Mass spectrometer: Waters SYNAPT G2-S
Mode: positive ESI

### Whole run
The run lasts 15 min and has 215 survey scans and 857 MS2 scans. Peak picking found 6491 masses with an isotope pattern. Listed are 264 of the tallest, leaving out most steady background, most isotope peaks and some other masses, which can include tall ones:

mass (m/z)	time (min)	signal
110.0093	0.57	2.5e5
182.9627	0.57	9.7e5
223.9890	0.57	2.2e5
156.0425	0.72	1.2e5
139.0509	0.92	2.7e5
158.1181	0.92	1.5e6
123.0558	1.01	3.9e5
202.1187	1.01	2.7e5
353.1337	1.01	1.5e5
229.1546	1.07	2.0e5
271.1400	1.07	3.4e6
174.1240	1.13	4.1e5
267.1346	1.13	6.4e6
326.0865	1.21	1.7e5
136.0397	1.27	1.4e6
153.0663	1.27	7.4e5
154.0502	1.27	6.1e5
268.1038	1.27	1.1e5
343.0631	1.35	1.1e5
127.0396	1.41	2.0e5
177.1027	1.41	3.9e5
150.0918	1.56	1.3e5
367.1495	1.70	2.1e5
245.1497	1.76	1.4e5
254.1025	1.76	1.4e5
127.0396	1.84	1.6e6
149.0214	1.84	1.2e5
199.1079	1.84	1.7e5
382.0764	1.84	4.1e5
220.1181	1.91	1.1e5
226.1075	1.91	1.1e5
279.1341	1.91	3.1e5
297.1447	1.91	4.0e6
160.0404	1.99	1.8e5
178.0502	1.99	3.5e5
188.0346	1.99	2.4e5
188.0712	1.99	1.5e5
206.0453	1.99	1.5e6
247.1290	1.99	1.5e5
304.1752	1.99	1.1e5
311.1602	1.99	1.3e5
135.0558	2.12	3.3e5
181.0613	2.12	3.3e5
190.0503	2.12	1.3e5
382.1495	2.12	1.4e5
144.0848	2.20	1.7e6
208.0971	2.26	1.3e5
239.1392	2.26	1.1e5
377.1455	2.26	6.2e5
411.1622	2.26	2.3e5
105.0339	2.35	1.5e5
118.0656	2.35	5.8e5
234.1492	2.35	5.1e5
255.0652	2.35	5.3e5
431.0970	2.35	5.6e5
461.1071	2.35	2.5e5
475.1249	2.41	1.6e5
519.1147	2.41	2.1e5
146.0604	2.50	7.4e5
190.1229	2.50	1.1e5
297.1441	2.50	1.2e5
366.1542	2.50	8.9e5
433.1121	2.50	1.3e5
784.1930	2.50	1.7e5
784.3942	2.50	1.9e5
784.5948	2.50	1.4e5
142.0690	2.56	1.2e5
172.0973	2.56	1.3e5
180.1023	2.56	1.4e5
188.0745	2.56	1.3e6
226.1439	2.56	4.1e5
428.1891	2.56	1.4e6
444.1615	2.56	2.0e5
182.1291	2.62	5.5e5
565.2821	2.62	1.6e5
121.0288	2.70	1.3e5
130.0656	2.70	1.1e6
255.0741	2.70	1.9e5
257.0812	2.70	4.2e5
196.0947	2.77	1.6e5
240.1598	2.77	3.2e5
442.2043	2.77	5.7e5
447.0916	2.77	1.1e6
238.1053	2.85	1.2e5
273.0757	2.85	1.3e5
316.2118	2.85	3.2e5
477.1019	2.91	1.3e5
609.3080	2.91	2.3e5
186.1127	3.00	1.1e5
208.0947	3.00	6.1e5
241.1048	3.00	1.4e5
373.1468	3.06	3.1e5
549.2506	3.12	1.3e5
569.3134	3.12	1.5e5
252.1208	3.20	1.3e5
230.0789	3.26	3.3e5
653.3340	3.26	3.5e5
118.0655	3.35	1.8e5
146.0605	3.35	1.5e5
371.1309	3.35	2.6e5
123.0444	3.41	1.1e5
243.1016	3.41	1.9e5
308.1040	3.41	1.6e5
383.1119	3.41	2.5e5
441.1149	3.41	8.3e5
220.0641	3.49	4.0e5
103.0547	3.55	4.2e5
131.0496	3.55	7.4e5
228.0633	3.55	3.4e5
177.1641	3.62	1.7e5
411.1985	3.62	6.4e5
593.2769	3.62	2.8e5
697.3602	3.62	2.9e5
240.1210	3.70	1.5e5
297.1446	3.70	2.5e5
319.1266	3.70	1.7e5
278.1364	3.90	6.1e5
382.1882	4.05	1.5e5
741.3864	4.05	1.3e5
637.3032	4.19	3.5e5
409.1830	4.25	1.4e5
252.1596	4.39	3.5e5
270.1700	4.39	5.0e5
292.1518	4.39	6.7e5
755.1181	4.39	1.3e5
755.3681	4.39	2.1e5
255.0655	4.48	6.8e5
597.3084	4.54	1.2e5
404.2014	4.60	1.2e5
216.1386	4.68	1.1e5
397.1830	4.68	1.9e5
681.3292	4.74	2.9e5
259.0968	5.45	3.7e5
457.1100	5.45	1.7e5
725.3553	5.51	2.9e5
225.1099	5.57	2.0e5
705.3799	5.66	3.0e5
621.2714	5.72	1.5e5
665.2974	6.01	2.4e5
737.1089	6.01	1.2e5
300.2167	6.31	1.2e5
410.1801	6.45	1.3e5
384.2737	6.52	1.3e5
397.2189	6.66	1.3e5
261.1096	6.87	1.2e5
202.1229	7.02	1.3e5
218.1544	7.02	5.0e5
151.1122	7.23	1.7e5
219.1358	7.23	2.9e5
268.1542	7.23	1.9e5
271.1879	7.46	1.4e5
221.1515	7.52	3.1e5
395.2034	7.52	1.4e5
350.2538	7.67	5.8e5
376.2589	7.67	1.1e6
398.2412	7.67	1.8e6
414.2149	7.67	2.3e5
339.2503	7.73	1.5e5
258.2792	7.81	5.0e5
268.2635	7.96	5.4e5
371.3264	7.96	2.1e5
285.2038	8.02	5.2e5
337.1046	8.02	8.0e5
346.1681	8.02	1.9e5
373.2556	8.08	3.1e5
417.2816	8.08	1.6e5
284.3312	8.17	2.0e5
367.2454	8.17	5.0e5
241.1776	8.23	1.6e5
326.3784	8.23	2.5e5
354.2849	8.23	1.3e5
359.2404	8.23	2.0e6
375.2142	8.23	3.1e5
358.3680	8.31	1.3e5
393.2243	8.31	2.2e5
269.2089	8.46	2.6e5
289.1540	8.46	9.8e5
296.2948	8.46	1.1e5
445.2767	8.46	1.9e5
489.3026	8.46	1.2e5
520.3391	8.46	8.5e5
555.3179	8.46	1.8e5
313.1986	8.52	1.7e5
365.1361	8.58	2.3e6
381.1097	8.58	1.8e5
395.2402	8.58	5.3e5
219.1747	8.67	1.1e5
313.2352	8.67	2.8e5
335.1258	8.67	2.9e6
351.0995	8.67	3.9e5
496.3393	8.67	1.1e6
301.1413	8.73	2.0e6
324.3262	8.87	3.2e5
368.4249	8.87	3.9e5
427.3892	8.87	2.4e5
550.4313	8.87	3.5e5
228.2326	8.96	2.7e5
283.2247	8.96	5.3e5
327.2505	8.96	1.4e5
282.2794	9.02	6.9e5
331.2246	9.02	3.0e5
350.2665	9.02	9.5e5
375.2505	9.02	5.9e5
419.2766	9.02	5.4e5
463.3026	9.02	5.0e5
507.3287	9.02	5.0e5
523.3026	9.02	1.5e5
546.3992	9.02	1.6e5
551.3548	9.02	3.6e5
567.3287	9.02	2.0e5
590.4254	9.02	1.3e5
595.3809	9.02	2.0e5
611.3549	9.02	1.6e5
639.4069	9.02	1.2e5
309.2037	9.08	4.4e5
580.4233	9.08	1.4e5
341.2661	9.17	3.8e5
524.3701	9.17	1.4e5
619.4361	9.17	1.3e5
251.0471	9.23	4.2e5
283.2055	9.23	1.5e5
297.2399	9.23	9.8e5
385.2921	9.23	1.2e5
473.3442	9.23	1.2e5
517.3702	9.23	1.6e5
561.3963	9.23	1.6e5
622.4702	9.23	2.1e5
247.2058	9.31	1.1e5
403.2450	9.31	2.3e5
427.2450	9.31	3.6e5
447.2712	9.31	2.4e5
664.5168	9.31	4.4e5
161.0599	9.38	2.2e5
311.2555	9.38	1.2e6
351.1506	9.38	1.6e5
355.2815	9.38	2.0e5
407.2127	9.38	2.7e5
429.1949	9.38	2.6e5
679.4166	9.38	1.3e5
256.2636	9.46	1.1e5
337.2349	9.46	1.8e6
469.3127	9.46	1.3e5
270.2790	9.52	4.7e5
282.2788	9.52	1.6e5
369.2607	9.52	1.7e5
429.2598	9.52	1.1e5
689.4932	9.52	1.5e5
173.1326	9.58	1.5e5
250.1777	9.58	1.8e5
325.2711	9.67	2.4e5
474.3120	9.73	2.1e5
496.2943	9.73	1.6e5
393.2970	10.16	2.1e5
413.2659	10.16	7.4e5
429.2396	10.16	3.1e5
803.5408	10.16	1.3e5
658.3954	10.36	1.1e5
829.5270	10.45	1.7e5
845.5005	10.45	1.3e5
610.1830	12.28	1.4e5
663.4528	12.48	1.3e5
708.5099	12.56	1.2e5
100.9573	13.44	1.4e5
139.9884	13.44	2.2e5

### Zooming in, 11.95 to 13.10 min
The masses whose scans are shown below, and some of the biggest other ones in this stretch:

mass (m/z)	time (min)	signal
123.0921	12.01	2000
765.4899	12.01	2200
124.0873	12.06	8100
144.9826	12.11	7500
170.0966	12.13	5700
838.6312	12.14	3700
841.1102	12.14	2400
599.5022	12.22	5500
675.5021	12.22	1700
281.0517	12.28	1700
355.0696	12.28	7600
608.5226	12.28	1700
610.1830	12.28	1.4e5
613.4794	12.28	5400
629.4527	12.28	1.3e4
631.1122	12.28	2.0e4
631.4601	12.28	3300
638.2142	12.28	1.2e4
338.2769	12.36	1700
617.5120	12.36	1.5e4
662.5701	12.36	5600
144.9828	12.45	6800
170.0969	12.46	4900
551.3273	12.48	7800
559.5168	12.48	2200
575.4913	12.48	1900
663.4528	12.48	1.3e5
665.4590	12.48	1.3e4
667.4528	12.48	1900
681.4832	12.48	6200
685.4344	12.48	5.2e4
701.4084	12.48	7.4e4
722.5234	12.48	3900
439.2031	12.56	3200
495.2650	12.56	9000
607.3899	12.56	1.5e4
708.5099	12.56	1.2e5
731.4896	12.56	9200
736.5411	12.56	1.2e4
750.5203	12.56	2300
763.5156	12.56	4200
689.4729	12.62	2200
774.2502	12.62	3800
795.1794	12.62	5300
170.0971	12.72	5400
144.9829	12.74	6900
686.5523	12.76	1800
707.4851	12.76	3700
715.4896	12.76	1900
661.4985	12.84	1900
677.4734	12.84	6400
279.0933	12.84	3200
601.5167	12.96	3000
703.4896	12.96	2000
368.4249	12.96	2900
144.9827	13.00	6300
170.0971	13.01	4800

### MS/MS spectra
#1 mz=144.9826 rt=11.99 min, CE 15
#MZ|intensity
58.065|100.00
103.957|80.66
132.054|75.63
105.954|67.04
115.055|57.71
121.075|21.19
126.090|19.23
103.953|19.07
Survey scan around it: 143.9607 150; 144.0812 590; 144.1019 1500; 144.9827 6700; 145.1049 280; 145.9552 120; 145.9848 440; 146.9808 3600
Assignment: No confident match or formula.

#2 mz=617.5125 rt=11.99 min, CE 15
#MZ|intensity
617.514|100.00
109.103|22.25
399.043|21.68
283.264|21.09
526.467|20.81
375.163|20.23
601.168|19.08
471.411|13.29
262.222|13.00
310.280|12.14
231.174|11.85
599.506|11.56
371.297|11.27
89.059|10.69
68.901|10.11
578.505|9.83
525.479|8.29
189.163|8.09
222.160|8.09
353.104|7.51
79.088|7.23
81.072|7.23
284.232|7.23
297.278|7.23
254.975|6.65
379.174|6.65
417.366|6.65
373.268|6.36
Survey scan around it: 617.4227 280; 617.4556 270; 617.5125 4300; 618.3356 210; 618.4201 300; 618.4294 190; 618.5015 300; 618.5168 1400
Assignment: Precursor loses H2O to 599.506. Small ions: 109.103 C8H13+, 89.059 C4H9O2+, 81.072 C6H9+. Commonly read as 89.059 (polyethylene glycol unit), though other structures fit.

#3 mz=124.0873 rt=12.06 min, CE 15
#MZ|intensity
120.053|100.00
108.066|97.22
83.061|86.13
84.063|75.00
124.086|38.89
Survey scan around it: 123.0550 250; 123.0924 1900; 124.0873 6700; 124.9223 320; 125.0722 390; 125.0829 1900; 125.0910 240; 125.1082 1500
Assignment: Best ion formula, uncertain: C6H10N3+. This scan alone may not settle the call. Much of the strong signal is not assigned to this ion.

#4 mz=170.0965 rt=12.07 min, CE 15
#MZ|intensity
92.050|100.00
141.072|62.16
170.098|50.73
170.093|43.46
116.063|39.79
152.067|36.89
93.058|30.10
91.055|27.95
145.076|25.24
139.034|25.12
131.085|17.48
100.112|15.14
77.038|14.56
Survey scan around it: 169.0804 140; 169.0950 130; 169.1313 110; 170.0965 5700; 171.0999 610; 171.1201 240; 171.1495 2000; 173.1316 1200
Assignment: Ion formula C12H12N+; adduct and structure open.
Assigned peaks:
77.038 C6H5+ (C6H7N lost)
91.055 C7H7+ (C5H5N lost)
92.050 C6H6N+ (C6H6 lost)
131.085 C10H11+ (C2HN lost)
141.072 C11H9+ (CH3N lost)
170.098 C12H12N+ (precursor)

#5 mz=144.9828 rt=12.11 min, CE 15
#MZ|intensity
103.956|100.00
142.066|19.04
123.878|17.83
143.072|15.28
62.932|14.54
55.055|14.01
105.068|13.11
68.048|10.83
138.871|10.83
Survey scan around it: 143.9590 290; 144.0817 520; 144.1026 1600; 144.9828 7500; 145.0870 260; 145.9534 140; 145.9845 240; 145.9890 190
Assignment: No annotation.

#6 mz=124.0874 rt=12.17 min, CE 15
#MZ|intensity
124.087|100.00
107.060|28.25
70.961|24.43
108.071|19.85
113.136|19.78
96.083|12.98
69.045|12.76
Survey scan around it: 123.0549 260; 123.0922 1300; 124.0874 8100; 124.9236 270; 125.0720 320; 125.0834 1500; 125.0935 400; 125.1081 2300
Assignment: Ion C6H10N3+, likely [M+H]+ of C6H9N3; structure open.

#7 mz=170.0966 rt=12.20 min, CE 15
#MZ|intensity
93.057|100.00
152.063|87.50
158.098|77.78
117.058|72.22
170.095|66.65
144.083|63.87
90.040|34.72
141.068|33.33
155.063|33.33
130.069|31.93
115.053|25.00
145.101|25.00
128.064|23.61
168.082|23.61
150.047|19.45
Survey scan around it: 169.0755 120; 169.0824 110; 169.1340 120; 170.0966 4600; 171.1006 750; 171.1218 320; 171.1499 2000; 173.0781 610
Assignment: Tentative formulas, best first: C12H12N+, score 0.90. The first would be C12H11N as [M+H]+.

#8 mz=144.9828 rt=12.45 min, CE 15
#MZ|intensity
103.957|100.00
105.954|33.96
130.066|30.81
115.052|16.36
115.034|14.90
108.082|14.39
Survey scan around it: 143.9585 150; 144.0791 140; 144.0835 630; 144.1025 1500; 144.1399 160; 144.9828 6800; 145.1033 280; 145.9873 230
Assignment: No confident match or formula.

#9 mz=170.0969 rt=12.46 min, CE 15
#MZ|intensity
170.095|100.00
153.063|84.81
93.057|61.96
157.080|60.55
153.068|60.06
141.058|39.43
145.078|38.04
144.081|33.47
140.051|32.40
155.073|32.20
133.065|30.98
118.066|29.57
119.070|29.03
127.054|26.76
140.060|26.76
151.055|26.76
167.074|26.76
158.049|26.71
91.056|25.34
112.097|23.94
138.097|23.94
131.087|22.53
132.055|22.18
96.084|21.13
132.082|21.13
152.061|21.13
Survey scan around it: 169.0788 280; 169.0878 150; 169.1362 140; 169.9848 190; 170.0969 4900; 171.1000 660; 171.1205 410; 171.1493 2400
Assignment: Best ion formula, uncertain: C12H12N+. This scan alone may not settle the call.

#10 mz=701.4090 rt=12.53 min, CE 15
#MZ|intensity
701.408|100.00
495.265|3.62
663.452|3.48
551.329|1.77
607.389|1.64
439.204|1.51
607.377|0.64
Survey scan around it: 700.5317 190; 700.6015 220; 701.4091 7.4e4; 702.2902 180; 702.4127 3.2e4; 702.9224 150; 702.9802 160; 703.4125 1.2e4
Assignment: Ion formula C42H63KO4P+; adduct and structure open. Another ion of the same compound would help confirm this.

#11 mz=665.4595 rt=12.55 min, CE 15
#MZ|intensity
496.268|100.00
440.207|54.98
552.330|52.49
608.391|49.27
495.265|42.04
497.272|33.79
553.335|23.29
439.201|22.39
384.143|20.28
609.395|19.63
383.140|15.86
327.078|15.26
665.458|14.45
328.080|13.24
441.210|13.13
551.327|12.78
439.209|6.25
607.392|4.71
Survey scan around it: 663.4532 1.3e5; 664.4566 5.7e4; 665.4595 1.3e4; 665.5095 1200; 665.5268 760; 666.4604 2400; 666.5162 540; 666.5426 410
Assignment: Best ion formula, uncertain: C42H64O4P+. The selected precursor is its M+2 isotope peak.

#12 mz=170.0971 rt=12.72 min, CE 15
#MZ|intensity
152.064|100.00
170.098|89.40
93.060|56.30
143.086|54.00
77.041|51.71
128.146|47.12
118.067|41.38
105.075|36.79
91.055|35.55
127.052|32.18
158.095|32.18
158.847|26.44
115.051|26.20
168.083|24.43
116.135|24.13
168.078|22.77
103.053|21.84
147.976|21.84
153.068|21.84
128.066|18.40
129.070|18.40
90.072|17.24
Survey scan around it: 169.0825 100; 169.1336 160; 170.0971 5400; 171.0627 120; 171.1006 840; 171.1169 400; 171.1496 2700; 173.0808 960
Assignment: Ion formula C12H12N+; adduct and structure open.

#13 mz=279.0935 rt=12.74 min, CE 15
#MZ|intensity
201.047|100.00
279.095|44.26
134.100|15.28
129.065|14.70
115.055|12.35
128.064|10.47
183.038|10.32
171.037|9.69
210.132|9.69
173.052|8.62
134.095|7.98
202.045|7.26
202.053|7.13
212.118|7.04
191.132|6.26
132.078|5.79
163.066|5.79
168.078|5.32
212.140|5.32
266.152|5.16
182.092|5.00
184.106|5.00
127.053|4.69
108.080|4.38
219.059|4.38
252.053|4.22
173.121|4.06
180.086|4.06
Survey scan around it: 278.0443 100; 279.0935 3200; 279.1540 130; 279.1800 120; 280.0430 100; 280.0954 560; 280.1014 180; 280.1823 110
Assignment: [M+H]+ of C18H15OP; best candidate, uncertain: Triphenylphosphine oxide, O=P(c1ccccc1)(c1ccccc1)c1ccccc1. Likely class: Benzene and substituted derivatives.
Assigned peaks:
201.047 C12H10OP+ (C6H6 lost)
279.095 C18H16OP+ (precursor)
Candidates for C18H15OP [M+H]+, with the chance of each:
0.58 Triphenylphosphine oxide, O=P(c1ccccc1)(c1ccccc1)c1ccccc1
0.42 something else

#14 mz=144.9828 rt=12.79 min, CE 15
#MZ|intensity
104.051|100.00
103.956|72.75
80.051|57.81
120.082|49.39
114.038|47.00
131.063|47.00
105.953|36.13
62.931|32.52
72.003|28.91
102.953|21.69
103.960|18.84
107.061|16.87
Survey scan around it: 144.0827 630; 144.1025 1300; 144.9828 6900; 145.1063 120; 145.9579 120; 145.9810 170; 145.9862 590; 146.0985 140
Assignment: No confident match or formula.

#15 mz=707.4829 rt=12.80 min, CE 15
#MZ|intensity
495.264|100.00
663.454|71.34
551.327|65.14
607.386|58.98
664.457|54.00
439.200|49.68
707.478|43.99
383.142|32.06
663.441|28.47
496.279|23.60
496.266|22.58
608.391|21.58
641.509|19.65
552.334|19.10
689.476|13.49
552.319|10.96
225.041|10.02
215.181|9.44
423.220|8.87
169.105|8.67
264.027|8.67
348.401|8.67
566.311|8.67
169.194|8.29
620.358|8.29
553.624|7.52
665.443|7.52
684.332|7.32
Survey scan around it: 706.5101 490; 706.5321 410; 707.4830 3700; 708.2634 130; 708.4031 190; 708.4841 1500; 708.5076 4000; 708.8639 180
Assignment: Tentative formulas, best first: C39H67N2O9+, score 0.66. The first would be C39H66N2O9 as [M+H]+. If C39H67N2O9+: fragment formulas: 689.476 C39H65N2O8+, 663.454 C38H63O9+, 607.386 C34H55O9+, 552.319 C29H46NO9+, 551.327 C30H47O9+, 495.264 C26H39O9+, 439.200 C22H31O9+, 225.041 C10H9O6+, 215.181 C16H23+. Precursor loses H2O to 689.476.

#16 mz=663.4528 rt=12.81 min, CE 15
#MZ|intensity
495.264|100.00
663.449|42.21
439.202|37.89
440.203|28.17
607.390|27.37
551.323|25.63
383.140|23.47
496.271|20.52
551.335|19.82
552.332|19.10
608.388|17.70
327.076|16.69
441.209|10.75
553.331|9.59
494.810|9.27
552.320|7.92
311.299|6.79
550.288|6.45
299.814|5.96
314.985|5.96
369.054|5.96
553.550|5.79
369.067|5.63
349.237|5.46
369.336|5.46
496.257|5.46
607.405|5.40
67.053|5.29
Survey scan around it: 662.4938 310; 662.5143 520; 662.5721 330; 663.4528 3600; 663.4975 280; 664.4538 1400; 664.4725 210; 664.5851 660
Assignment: This mass peaks at the same time as that of scan 10, and the two masses fit one molecule, C42H63O4P, as [M+K]+ there and [M+H]+ here. The ion is then C42H64O4P+.
Assigned peaks:
67.053 C5H7+
383.140 C22H24O4P+
439.202 C26H32O4P+
495.264 C30H40O4P+
551.335 C34H48O4P+
607.390 C38H56O4P+ (C4H8 lost)
Candidates for C42H63O4P [M+H]+, with the chance of each:
0.22 Tris(2,4-di-tert-butylphenyl)phosphate, CC(C)(C)c1ccc(OP(=O)(Oc2ccc(C(C)(C)C)cc2C(C)(C)C)Oc2ccc(C(C)(C)C)cc2C(C)(C)C)c(C(C)(C)C)c1
0.04 tris(2,6-ditert-butylphenyl) phosphate, CC(C)(C)c1cccc(C(C)(C)C)c1OP(=O)(Oc1c(C(C)(C)C)cccc1C(C)(C)C)Oc1c(C(C)(C)C)cccc1C(C)(C)C
0.74 something else

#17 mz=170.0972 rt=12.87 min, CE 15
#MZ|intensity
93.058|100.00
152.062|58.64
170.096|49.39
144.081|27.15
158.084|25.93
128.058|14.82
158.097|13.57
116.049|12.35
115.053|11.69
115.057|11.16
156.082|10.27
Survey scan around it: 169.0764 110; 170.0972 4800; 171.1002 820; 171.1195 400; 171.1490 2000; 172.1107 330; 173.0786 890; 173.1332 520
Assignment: Ion formula C12H12N+; adduct and structure open. Likely class: Benzene and substituted derivatives.
Assigned peaks:
115.053 C9H7+ (C3H5N lost)
116.049 C8H6N+ (C4H6 lost)
144.081 C10H10N+ (C2H2 lost)
156.082 C11H10N+ (CH2 lost)
170.096 C12H12N+ (precursor)

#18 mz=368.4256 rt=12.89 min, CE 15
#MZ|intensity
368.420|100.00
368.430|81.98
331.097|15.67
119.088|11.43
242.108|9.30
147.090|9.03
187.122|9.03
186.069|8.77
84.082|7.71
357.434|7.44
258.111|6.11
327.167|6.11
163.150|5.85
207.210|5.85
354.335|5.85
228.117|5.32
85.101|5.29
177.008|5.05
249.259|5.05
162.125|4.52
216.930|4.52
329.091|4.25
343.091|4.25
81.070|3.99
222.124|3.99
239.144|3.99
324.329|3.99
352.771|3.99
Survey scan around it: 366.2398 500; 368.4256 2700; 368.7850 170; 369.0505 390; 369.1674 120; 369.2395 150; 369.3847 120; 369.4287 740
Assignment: Small ions: 163.150 C12H19+, 85.101 C6H13+, 84.082 C5H10N+, 81.070 C6H9+. Commonly read as 84.082 (lysine or pipecolate immonium), though other structures fit.

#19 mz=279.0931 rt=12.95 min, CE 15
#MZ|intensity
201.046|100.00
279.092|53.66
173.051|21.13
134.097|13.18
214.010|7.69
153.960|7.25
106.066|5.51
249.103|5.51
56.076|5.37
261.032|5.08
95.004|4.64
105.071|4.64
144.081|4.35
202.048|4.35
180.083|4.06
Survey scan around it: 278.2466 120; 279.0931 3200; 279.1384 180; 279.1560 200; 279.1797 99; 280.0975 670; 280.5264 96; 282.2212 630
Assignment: [M+H]+ of C18H15OP; best candidate, uncertain: Triphenylphosphine oxide, O=P(c1ccccc1)(c1ccccc1)c1ccccc1. Likely class: Benzene and substituted derivatives.
Assigned peaks:
201.046 C12H10OP+ (C6H6 lost)
279.092 C18H16OP+ (precursor)
Candidates for C18H15OP [M+H]+, with the chance of each:
0.58 Triphenylphosphine oxide, O=P(c1ccccc1)(c1ccccc1)c1ccccc1
0.42 something else

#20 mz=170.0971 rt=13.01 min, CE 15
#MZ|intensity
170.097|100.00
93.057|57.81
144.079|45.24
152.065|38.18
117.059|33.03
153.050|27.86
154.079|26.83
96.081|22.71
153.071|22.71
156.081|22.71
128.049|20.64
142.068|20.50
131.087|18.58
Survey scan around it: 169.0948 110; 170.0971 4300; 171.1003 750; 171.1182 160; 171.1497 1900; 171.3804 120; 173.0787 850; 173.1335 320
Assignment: Best ion formula, uncertain: C12H12N+.
Assigned peaks:
128.049 C9H6N+ (C3H6 lost)
131.087 C10H11+ (C2HN lost)
153.071 C12H9+ (NH3 lost)
156.081 C11H10N+ (CH2 lost)
170.097 C12H12N+ (precursor)

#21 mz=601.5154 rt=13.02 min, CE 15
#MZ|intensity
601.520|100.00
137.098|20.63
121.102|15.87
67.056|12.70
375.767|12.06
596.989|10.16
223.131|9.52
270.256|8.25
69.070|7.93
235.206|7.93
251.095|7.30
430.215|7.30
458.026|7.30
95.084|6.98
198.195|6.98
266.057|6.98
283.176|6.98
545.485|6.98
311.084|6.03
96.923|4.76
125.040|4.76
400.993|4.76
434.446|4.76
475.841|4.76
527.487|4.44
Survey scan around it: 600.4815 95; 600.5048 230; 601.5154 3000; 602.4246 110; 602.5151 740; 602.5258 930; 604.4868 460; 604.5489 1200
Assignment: Tentative formulas, best first: C34H69N2O6+, score 0.21. Small ions: 137.098 C9H13O+, 121.102 C9H13+, 69.070 C5H9+, 67.056 C5H7+.

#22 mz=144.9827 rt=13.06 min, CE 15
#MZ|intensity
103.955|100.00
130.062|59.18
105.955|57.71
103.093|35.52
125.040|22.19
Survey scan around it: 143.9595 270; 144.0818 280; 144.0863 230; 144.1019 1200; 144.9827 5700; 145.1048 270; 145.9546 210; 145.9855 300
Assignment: Likely inorganic or metal-containing ion. This scan alone may not settle the call.

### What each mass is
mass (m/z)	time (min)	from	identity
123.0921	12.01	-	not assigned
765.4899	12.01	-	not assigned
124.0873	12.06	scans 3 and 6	probably C6H9N3 [M+H]+
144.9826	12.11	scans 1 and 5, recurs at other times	not assigned (perhaps background, or a peak's tail)
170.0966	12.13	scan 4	C12H12N+
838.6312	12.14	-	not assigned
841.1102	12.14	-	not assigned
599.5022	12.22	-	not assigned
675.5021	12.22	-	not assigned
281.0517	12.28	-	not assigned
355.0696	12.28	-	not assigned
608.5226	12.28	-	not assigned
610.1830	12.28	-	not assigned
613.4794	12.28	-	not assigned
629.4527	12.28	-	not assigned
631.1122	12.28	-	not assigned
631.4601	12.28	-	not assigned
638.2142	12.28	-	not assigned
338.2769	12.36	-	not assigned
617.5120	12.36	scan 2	not assigned
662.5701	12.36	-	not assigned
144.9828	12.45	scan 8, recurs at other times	not assigned (perhaps background, or a peak's tail)
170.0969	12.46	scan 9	tentatively C12H12N+
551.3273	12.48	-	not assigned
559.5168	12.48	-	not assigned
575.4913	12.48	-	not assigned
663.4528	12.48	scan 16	C42H64O4P+, which with 685.4344 and 701.4084 fits [M+H]+ of C42H63O4P
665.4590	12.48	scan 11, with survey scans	probably an isotope peak of 663.4528
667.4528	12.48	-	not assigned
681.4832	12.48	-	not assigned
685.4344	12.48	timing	probably [M+Na]+ of the molecule that gives 663.4528 (C42H63O4P)
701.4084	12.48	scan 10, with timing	probably [M+K]+ of the molecule that gives 663.4528 (C42H63O4P)
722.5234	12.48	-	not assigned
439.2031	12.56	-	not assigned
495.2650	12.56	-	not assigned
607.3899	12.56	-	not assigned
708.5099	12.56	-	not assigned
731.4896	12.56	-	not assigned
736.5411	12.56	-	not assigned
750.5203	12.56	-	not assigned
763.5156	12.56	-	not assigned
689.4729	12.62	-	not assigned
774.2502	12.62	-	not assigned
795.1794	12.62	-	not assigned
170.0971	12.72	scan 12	probably C12H12N+
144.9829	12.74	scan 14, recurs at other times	not assigned (perhaps background, or a peak's tail)
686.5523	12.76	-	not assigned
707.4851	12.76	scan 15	not assigned
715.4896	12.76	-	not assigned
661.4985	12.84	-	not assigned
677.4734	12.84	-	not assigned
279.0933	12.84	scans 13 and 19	tentatively Triphenylphosphine oxide, C18H15OP [M+H]+, usually a lab contaminant
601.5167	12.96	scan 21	not assigned
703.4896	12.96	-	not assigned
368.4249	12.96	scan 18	not assigned
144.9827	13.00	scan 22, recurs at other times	probably an inorganic or metal-containing ion (perhaps background, or a peak's tail)
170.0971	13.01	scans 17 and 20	C12H12N+

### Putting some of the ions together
- At 12.48 min, 3 masses probably come from one molecule, C42H63O4P: 663.4528 [M+H]+, 685.4344 [M+Na]+ and 701.4084 [M+K]+.